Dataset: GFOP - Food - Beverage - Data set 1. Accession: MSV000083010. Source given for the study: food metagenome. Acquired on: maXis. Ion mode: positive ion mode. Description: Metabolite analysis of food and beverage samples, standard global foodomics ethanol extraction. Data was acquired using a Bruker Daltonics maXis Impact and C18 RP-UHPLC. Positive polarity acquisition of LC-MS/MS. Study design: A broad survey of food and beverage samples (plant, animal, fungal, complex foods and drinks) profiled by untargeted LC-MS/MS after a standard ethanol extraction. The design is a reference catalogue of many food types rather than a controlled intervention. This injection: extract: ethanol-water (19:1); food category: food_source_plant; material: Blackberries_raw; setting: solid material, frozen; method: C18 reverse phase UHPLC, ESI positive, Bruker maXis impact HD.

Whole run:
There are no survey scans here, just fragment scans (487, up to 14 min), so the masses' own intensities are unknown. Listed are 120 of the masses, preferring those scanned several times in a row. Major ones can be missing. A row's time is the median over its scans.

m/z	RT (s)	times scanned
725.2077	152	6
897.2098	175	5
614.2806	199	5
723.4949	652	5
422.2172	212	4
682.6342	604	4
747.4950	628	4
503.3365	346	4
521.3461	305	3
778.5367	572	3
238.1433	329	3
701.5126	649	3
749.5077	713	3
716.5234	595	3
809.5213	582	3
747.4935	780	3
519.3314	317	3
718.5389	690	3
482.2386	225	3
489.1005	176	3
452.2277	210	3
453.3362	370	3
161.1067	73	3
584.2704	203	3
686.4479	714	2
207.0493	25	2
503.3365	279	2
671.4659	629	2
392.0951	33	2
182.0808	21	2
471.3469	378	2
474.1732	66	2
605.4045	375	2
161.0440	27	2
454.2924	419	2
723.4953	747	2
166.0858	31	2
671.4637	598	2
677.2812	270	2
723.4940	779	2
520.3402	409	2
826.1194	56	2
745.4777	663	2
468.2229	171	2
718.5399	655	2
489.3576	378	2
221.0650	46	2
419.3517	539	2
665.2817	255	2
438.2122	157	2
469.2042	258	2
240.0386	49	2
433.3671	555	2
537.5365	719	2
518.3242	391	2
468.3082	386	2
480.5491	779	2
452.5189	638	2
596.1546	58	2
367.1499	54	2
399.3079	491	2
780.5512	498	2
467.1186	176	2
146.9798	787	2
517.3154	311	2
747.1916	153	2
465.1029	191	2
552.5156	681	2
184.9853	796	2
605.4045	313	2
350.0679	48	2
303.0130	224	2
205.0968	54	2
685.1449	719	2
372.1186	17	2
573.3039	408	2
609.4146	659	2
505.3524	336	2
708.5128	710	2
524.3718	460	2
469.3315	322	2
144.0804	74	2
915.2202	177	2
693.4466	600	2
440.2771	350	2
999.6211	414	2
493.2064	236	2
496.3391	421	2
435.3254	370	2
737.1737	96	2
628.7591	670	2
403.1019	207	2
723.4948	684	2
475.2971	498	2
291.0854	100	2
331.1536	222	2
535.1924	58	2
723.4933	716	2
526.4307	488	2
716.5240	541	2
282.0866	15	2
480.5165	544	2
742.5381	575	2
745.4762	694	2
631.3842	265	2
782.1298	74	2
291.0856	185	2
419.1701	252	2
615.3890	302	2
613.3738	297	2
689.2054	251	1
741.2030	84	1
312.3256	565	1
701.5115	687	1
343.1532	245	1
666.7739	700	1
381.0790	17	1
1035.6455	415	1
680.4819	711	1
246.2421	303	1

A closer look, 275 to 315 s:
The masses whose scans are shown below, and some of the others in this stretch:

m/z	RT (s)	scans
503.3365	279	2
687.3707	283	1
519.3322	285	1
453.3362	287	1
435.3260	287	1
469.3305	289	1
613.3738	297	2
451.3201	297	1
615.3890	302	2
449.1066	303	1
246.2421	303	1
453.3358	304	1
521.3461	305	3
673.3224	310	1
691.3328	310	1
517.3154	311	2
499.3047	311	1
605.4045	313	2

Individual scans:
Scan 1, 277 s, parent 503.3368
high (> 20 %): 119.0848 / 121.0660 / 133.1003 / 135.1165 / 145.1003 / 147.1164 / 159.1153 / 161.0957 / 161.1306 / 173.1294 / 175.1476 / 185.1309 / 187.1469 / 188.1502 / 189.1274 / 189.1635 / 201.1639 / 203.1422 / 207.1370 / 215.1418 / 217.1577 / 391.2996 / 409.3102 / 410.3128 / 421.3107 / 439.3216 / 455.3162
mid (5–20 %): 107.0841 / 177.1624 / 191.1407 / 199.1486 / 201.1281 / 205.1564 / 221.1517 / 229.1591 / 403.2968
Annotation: Likely formula C30H46O6 ([M+H]+, ion C30H47O6+). Estimated probability 0.91.
Fragment ions:
  455.3162 = C29H43O4+
  439.3216 = C29H43O3+
  421.3107 = C29H41O2+
  409.3102 = C28H41O2+
  403.2968 = C29H39O+
  391.2996 = C28H39O+
  229.1591 = C16H21O+
  217.1577 = C15H21O+
  215.1418 = C15H19O+
  207.1370 = C13H19O2+
  203.1422 = C14H19O+
  201.1639 = C15H21+
  201.1281 = C14H17O+
  199.1486 = C15H19+
  189.1635 = C14H21+
  189.1274 = C13H17O+
  187.1469 = C14H19+
  175.1476 = C13H19+
  161.0957 = C11H13O+
  147.1164 = C11H15+
  145.1003 = C11H13+
  135.1165 = C10H15+
  133.1003 = C10H13+
  119.0848 = C9H11+

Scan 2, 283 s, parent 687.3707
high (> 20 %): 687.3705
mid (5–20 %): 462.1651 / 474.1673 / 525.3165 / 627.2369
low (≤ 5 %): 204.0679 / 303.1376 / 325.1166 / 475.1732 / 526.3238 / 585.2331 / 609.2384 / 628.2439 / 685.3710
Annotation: Ion formula probably C36H56NaO11+.

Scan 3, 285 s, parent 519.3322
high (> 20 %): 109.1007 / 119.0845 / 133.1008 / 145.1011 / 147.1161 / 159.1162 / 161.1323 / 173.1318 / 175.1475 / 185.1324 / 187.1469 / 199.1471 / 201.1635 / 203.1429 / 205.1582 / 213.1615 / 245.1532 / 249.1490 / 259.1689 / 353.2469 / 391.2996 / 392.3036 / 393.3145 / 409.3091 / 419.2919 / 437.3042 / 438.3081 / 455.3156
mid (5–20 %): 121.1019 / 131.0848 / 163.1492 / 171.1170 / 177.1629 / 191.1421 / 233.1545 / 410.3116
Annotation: Tentatively CC1(C)CCC2(C(=O)O)CCC3(C)C(=CCC4C5(C)CC(O)C(O)C(C)(C(=O)O)C5CCC43C)C2C1O or a related isomer (C30H46O7, [M+H]+). Estimated probability 0.68.
Possible structures for C30H46O7 [M+H]+ (probability):
  CC1(C)CCC2(C(=O)O)CCC3(C)C(=CCC4C5(C)CC(O)C(O)C(C)(C(=O)O)C5CCC43C)C2C1O, p=0.06
  Corosin, CC1CCC2(C(=O)O)CCC3(C)C(=CCC4C5(C)CC(O)C(O)C(C)(C(=O)O)C5CCC43C)C2C1(C)O, p=0.04
  none of these, p=0.90
Fragment ions:
  455.3156 = C29H43O4+
  437.3042 = C29H41O3+
  419.2919 = C29H39O2+
  409.3091 = C28H41O2+
  393.3145 = C28H41O+
  391.2996 = C28H39O+
  353.2469 = C24H33O2+
  259.1689 = C17H23O2+
  249.1490 = C15H21O3+
  245.1532 = C16H21O2+
  233.1545 = C15H21O2+
  205.1582 = C14H21O+
  203.1429 = C14H19O+
  201.1635 = C15H21+
  199.1471 = C15H19+
  191.1421 = C13H19O+
  187.1469 = C14H19+
  185.1324 = C14H17+
  177.1629 = C13H21+
  175.1475 = C13H19+
  173.1318 = C13H17+
  171.1170 = C13H15+
  161.1323 = C12H17+
  159.1162 = C12H15+
  147.1161 = C11H15+
  145.1011 = C11H13+
  133.1008 = C10H13+
  131.0848 = C10H11+
  121.1019 = C9H13+
  119.0845 = C9H11+
  109.1007 = C8H13+

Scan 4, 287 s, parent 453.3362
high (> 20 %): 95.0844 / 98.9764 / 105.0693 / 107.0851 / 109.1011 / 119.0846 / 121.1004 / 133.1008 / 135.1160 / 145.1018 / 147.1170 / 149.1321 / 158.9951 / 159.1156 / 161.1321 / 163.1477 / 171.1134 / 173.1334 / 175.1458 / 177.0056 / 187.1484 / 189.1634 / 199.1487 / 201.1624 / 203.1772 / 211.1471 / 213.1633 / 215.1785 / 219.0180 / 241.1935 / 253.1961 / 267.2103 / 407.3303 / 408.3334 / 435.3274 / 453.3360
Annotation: The ion is C30H45O3+. Estimated probability 1.00.
Fragment ions:
  453.3360 = C30H45O3+ (precursor)
  435.3274 = C30H43O2+
  407.3303 = C29H43O+
  267.2103 = C20H27+
  253.1961 = C19H25+
  241.1935 = C18H25+
  215.1785 = C16H23+
  213.1633 = C16H21+
  211.1471 = C16H19+
  201.1624 = C15H21+
  199.1487 = C15H19+
  189.1634 = C14H21+
  187.1484 = C14H19+
  173.1334 = C13H17+
  163.1477 = C12H19+
  161.1321 = C12H17+
  149.1321 = C11H17+
  147.1170 = C11H15+
  145.1018 = C11H13+
  135.1160 = C10H15+
  133.1008 = C10H13+
  121.1004 = C9H13+
  119.0846 = C9H11+
  109.1011 = C8H13+
  107.0851 = C8H11+
  105.0693 = C8H9+

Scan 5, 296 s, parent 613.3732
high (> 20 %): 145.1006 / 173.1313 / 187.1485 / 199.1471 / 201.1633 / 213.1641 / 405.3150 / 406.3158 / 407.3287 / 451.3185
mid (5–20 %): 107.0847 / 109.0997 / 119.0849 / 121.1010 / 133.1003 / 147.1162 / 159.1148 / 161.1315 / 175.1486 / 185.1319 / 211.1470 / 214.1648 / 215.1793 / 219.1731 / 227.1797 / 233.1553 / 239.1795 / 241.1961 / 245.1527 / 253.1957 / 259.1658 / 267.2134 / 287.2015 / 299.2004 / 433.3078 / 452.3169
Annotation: Ion formula probably C36H53O8+. Estimated probability 0.56.
Possible structures for C36H54O9 [M+H-H2O]+ (probability):
  2,3,23-Triacetylsericic acid, CC(=O)OCC1(C)C(OC(C)=O)C(OC(C)=O)CC2(C)C1CCC1(C)C2CC=C2C3C(O)C(C)(C)CCC3(C(=O)O)CCC21C, p=0.16
  CC(=O)OCC1(C)C(OC(C)=O)C(OC(C)=O)CC2(C)C1C(O)CC1(C)C2CC=C2C3C(C)C(C)CCC3(C(=O)O)CCC21C, p=0.08
  none of these, p=0.76
Fragment ions:
  451.3185 = C30H43O3+
  433.3078 = C30H41O2+
  407.3287 = C29H43O+
  405.3150 = C29H41O+
  299.2004 = C20H27O2+
  287.2015 = C19H27O2+
  253.1957 = C19H25+
  245.1527 = C16H21O2+
  241.1961 = C18H25+
  239.1795 = C18H23+
  227.1797 = C17H23+
  219.1731 = C15H23O+
  215.1793 = C16H23+
  213.1641 = C16H21+
  211.1470 = C16H19+
  201.1633 = C15H21+
  199.1471 = C15H19+
  187.1485 = C14H19+
  185.1319 = C14H17+
  175.1486 = C13H19+
  173.1313 = C13H17+
  161.1315 = C12H17+
  147.1162 = C11H15+
  145.1006 = C11H13+
  133.1003 = C10H13+
  121.1010 = C9H13+
  119.0849 = C9H11+
  107.0847 = C8H11+

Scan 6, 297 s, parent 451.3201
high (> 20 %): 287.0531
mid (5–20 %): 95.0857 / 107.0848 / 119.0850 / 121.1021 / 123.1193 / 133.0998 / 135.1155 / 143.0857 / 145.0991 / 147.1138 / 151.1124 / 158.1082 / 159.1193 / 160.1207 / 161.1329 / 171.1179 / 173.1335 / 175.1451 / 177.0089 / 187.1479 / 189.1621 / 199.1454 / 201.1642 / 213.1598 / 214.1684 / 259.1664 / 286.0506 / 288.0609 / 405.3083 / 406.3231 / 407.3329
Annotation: The ion is C30H43O3+. Some main peaks are unassigned, so the spectrum may be mixed.

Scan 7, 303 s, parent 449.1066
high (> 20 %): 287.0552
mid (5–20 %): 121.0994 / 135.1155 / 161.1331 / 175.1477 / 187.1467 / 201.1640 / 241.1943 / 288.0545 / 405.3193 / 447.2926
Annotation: The ion is C21H21O11+. Estimated probability 0.98.
Fragment ions:
  287.0552 = C15H11O6+

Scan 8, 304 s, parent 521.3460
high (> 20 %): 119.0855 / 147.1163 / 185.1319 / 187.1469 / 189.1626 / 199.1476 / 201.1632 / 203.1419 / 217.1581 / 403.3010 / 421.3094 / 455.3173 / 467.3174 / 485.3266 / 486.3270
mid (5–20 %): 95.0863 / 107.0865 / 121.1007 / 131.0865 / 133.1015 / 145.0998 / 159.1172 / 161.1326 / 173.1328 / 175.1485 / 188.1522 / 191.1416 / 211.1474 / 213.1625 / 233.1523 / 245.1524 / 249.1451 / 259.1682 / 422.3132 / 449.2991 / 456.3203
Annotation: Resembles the [M+H]+ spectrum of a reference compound (CC1(C)CCC2(C(=O)OC3OC(CO)C(O)C(O)C3O)CCC3(C)C(=CCC4C5(C)CC(O)C(O)C(CO)(CO)C5CCC43C)C2C1O, m/z 683.4001); the precursor differs by -C6H10O5. Formula C30H48O7, [M+H]+. Suggests a hexose removed. The formula is firmer than the structure.
Fragment ions:
  485.3266 = C30H45O5+
  467.3174 = C30H43O4+
  455.3173 = C29H43O4+
  421.3094 = C29H41O2+
  403.3010 = C29H39O+
  245.1524 = C16H21O2+
  233.1523 = C15H21O2+
  217.1581 = C15H21O+
  213.1625 = C16H21+
  203.1419 = C14H19O+
  201.1632 = C15H21+
  199.1476 = C15H19+
  191.1416 = C13H19O+
  189.1626 = C14H21+
  187.1469 = C14H19+
  185.1319 = C14H17+
  175.1485 = C13H19+
  173.1328 = C13H17+
  161.1326 = C12H17+
  159.1172 = C12H15+
  147.1163 = C11H15+
  133.1015 = C10H13+
  121.1007 = C9H13+
  119.0855 = C9H11+
  95.0863 = C7H11+

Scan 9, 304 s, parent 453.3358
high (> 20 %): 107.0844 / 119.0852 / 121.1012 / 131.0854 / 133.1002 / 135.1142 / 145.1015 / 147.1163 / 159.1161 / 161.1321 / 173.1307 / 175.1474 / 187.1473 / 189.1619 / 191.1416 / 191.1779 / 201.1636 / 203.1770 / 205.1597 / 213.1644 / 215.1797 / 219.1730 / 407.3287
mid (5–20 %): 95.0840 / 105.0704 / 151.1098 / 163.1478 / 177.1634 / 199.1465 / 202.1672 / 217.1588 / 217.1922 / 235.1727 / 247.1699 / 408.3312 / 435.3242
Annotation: The ion is C30H45O3+. Estimated probability 1.00.
Fragment ions:
  435.3242 = C30H43O2+
  407.3287 = C29H43O+
  247.1699 = C16H23O2+
  219.1730 = C15H23O+
  217.1588 = C15H21O+
  215.1797 = C16H23+
  213.1644 = C16H21+
  205.1597 = C14H21O+
  201.1636 = C15H21+
  191.1416 = C13H19O+
  187.1473 = C14H19+
  177.1634 = C13H21+
  175.1474 = C13H19+
  163.1478 = C12H19+
  161.1321 = C12H17+
  159.1161 = C12H15+
  147.1163 = C11H15+
  145.1015 = C11H13+
  133.1002 = C10H13+
  131.0854 = C10H11+
  121.1012 = C9H13+
  119.0852 = C9H11+
  105.0704 = C8H9+

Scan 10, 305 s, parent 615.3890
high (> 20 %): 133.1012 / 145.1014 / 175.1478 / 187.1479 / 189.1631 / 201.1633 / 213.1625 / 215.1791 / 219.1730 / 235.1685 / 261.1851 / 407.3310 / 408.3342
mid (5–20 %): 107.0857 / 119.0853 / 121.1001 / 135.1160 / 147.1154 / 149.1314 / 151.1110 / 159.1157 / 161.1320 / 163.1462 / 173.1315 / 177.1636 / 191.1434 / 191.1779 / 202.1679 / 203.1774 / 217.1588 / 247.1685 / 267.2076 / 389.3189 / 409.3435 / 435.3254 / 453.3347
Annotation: The ion is C36H55O8+. Estimated probability 0.96.
Fragment ions:
  453.3347 = C30H45O3+
  435.3254 = C30H43O2+
  409.3435 = C29H45O+
  407.3310 = C29H43O+
  389.3189 = C29H41+
  261.1851 = C17H25O2+
  247.1685 = C16H23O2+
  235.1685 = C15H23O2+
  219.1730 = C15H23O+
  217.1588 = C15H21O+
  215.1791 = C16H23+
  213.1625 = C16H21+
  201.1633 = C15H21+
  191.1434 = C13H19O+
  189.1631 = C14H21+
  187.1479 = C14H19+
  177.1636 = C13H21+
  175.1478 = C13H19+
  173.1315 = C13H17+
  161.1320 = C12H17+
  159.1157 = C12H15+
  151.1110 = C10H15O+
  149.1314 = C11H17+
  145.1014 = C11H13+
  135.1160 = C10H15+
  133.1012 = C10H13+
  121.1001 = C9H13+
  119.0853 = C9H11+
  107.0857 = C8H11+

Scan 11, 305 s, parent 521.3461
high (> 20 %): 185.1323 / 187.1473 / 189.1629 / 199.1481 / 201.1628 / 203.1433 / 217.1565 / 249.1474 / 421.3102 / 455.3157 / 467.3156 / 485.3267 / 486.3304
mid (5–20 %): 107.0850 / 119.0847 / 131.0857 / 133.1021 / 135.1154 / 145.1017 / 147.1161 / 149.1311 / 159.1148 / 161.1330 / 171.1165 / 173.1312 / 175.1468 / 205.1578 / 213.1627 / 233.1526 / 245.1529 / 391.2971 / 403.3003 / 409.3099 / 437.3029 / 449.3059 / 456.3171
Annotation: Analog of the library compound (CC1(C)CCC2(C(=O)OC3OC(CO)C(O)C(O)C3O)CCC3(C)C(=CCC4C5(C)CC(O)C(O)C(CO)(CO)C5CCC43C)C2C1O); mass difference -162.0528, -C6H10O5. That gives C30H48O7 ([M+H]+). Probably a hexose removed; the site is not known. The scaffold is a hypothesis.
Fragment ions:
  485.3267 = C30H45O5+
  467.3156 = C30H43O4+
  455.3157 = C29H43O4+
  449.3059 = C30H41O3+
  421.3102 = C29H41O2+
  403.3003 = C29H39O+
  249.1474 = C15H21O3+
  245.1529 = C16H21O2+
  233.1526 = C15H21O2+
  213.1627 = C16H21+
  205.1578 = C14H21O+
  203.1433 = C14H19O+
  201.1628 = C15H21+
  199.1481 = C15H19+
  189.1629 = C14H21+
  187.1473 = C14H19+
  185.1323 = C14H17+
  173.1312 = C13H17+
  171.1165 = C13H15+
  161.1330 = C12H17+
  147.1161 = C11H15+
  145.1017 = C11H13+
  131.0857 = C10H11+
  119.0847 = C9H11+
  107.0850 = C8H11+

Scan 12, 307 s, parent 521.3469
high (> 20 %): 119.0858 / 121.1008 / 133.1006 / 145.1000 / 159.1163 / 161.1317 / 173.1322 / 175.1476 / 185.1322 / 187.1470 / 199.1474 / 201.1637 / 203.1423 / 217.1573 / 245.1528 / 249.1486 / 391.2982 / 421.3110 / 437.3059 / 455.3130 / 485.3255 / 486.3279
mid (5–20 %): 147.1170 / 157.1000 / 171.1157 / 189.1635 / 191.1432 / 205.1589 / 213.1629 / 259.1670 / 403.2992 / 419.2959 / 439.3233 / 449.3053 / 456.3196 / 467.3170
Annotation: Level 3: related to the [M+H]+ ion of a known compound, CC1(C)CCC2(C(=O)OC3OC(CO)C(O)C(O)C3O)CCC3(C)C(=CCC4C5(C)CC(O)C(O)C(CO)(CO)C5CCC43C)C2C1O, with -C6H10O5 (-162.0528 Da). So [M+H]+ of C30H48O7. Reads as a hexose removed. The formula is firmer than the structure.
Fragment ions:
  485.3255 = C30H45O5+
  467.3170 = C30H43O4+
  455.3130 = C29H43O4+
  449.3053 = C30H41O3+
  437.3059 = C29H41O3+
  421.3110 = C29H41O2+
  403.2992 = C29H39O+
  249.1486 = C15H21O3+
  245.1528 = C16H21O2+
  217.1573 = C15H21O+
  213.1629 = C16H21+
  205.1589 = C14H21O+
  203.1423 = C14H19O+
  201.1637 = C15H21+
  199.1474 = C15H19+
  191.1432 = C13H19O+
  189.1635 = C14H21+
  187.1470 = C14H19+
  185.1322 = C14H17+
  175.1476 = C13H19+
  173.1322 = C13H17+
  171.1157 = C13H15+
  161.1317 = C12H17+
  159.1163 = C12H15+
  147.1170 = C11H15+
  145.1000 = C11H13+
  133.1006 = C10H13+
  121.1008 = C9H13+
  119.0858 = C9H11+

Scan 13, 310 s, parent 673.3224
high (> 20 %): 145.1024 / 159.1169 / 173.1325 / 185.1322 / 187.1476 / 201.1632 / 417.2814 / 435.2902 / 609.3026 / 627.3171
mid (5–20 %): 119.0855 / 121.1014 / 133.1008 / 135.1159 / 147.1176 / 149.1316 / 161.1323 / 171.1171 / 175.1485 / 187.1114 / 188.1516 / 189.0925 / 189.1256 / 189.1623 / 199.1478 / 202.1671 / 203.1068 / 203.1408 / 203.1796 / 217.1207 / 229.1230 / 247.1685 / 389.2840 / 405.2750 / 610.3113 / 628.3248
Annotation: Mass differences fit CH2O2 to 627.3171. Fragments with one fitting formula: 173.1325 C13H17+, 171.1171 C13H15+, 161.1323 C12H17+, 159.1169 C12H15+, 149.1316 C11H17+, 147.1176 C11H15+, 133.1008 C10H13+, 121.1014 C9H13+, 119.0855 C9H11+.

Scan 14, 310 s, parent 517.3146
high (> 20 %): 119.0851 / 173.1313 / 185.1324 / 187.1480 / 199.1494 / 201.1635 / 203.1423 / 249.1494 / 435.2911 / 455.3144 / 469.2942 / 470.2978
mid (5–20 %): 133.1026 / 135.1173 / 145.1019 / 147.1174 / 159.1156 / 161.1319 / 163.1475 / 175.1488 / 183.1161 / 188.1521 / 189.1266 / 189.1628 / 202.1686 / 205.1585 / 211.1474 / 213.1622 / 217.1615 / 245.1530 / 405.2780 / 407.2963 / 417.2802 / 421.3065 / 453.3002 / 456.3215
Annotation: Likely formula C30H44O7 ([M+H]+, ion C30H45O7+). Estimated probability 0.73.
Fragment ions:
  469.2942 = C29H41O5+
  456.3215 = C29H44O4+•
  455.3144 = C29H43O4+
  453.3002 = C29H41O4+
  435.2911 = C29H39O3+
  417.2802 = C29H37O2+
  407.2963 = C28H39O2+
  405.2780 = C28H37O2+
  249.1494 = C15H21O3+
  245.1530 = C16H21O2+
  213.1622 = C16H21+
  211.1474 = C16H19+
  205.1585 = C14H21O+
  203.1423 = C14H19O+
  201.1635 = C15H21+
  189.1628 = C14H21+
  189.1266 = C13H17O+
  187.1480 = C14H19+
  185.1324 = C14H17+
  183.1161 = C14H15+
  175.1488 = C13H19+
  173.1313 = C13H17+
  163.1475 = C12H19+
  161.1319 = C12H17+
  159.1156 = C12H15+
  147.1174 = C11H15+
  145.1019 = C11H13+
  135.1173 = C10H15+
  119.0851 = C9H11+

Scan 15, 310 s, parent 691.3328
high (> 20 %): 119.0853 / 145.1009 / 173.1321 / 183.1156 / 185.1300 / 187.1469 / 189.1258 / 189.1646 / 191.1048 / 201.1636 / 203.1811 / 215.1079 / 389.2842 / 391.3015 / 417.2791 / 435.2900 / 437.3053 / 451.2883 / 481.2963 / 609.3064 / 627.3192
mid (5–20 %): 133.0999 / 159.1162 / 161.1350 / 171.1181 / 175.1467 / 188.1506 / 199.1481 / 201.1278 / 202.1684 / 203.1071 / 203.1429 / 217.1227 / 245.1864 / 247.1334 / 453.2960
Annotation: Mass differences fit CH2O2 + H2O to 627.3192. Fragments with one fitting formula: 173.1321 C13H17+, 159.1162 C12H15+, 145.1009 C11H13+, 119.0853 C9H11+.

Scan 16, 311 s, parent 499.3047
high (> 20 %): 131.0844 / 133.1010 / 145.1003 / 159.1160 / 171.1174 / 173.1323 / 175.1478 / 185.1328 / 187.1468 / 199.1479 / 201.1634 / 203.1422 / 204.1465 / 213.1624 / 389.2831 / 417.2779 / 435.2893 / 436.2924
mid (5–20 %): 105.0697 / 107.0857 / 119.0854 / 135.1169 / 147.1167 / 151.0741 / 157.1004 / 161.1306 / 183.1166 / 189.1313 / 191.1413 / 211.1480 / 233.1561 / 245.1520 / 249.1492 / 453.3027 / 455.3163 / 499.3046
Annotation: The ion is C30H43O6+. Estimated probability 1.00.
Fragment ions:
  499.3046 = C30H43O6+ (precursor)
  455.3163 = C29H43O4+
  435.2893 = C29H39O3+
  417.2779 = C29H37O2+
  389.2831 = C28H37O+
  249.1492 = C15H21O3+
  245.1520 = C16H21O2+
  213.1624 = C16H21+
  211.1480 = C16H19+
  203.1422 = C14H19O+
  201.1634 = C15H21+
  199.1479 = C15H19+
  187.1468 = C14H19+
  185.1328 = C14H17+
  183.1166 = C14H15+
  175.1478 = C13H19+
  173.1323 = C13H17+
  171.1174 = C13H15+
  159.1160 = C12H15+
  157.1004 = C12H13+
  147.1167 = C11H15+
  145.1003 = C11H13+
  135.1169 = C10H15+
  133.1010 = C10H13+
  131.0844 = C10H11+
  119.0854 = C9H11+
  107.0857 = C8H11+
  105.0697 = C8H9+

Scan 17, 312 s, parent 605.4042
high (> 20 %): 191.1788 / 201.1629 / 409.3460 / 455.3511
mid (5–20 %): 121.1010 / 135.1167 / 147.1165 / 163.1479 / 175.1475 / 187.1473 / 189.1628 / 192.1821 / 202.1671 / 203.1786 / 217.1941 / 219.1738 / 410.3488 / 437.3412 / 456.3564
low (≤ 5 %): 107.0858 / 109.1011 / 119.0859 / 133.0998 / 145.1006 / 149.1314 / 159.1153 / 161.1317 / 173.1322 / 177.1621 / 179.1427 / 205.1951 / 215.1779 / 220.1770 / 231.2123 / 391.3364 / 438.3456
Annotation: [M+H]+ of C35H56O8; probably ziyuglycoside II, CC1CCC2(C(=O)O)CCC3(C)C(=CCC4C5(C)CCC(OC6OCC(O)C(O)C6O)C(C)(C)C5CCC43C)C2C1(C)O or a near isomer. Estimated probability 0.80. Likely class: Prenol lipids.
Possible structures for C35H56O8 [M+H]+ (probability):
  ziyuglycoside II, CC1CCC2(C(=O)O)CCC3(C)C(=CCC4C5(C)CCC(OC6OCC(O)C(O)C6O)C(C)(C)C5CCC43C)C2C1(C)O, p=0.11
  CC1(C)CCC2(C(=O)O)CCC3(C)C(=CCC4C5(C)CCC(OC6OCC(O)C(O)C6O)C(C)(C)C5CCC43C)C2C1O, p=0.07
  none of these, p=0.82
Fragment ions:
  455.3511 = C30H47O3+
  437.3412 = C30H45O2+
  409.3460 = C29H45O+
  219.1738 = C15H23O+
  217.1941 = C16H25+
  203.1786 = C15H23+
  201.1629 = C15H21+
  191.1788 = C14H23+
  189.1628 = C14H21+
  187.1473 = C14H19+
  175.1475 = C13H19+
  163.1479 = C12H19+
  161.1317 = C12H17+
  149.1314 = C11H17+
  147.1165 = C11H15+
  135.1167 = C10H15+
  121.1010 = C9H13+

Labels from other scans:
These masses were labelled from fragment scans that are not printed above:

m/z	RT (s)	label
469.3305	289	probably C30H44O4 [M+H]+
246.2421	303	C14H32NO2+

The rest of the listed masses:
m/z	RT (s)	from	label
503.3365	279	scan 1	probably C30H46O6 [M+H]+
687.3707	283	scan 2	tentatively C36H56NaO11+
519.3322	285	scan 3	tentatively CC1(C)CCC2(C(=O)O)CCC3(C)C(=CCC4C5(C)CC(O)C(O)C(C)(C(=O)O)C5CCC43C)C2C1O or an isomer, C30H46O7 [M+H]+
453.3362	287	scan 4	C30H45O3+
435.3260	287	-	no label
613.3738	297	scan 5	tentatively C36H53O8+
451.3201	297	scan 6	probably C30H43O3+ (the spectrum may be mixed)
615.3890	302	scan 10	C36H55O8+
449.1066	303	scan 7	C21H21O11+
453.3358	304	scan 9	C30H45O3+
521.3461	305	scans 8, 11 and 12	probably C30H48O7 [M+H]+
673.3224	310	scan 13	no label
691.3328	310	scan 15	no label
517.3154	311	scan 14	probably C30H44O7 [M+H]+
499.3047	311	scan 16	C30H43O6+
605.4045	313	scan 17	likely ziyuglycoside II or an isomer, C35H56O8 [M+H]+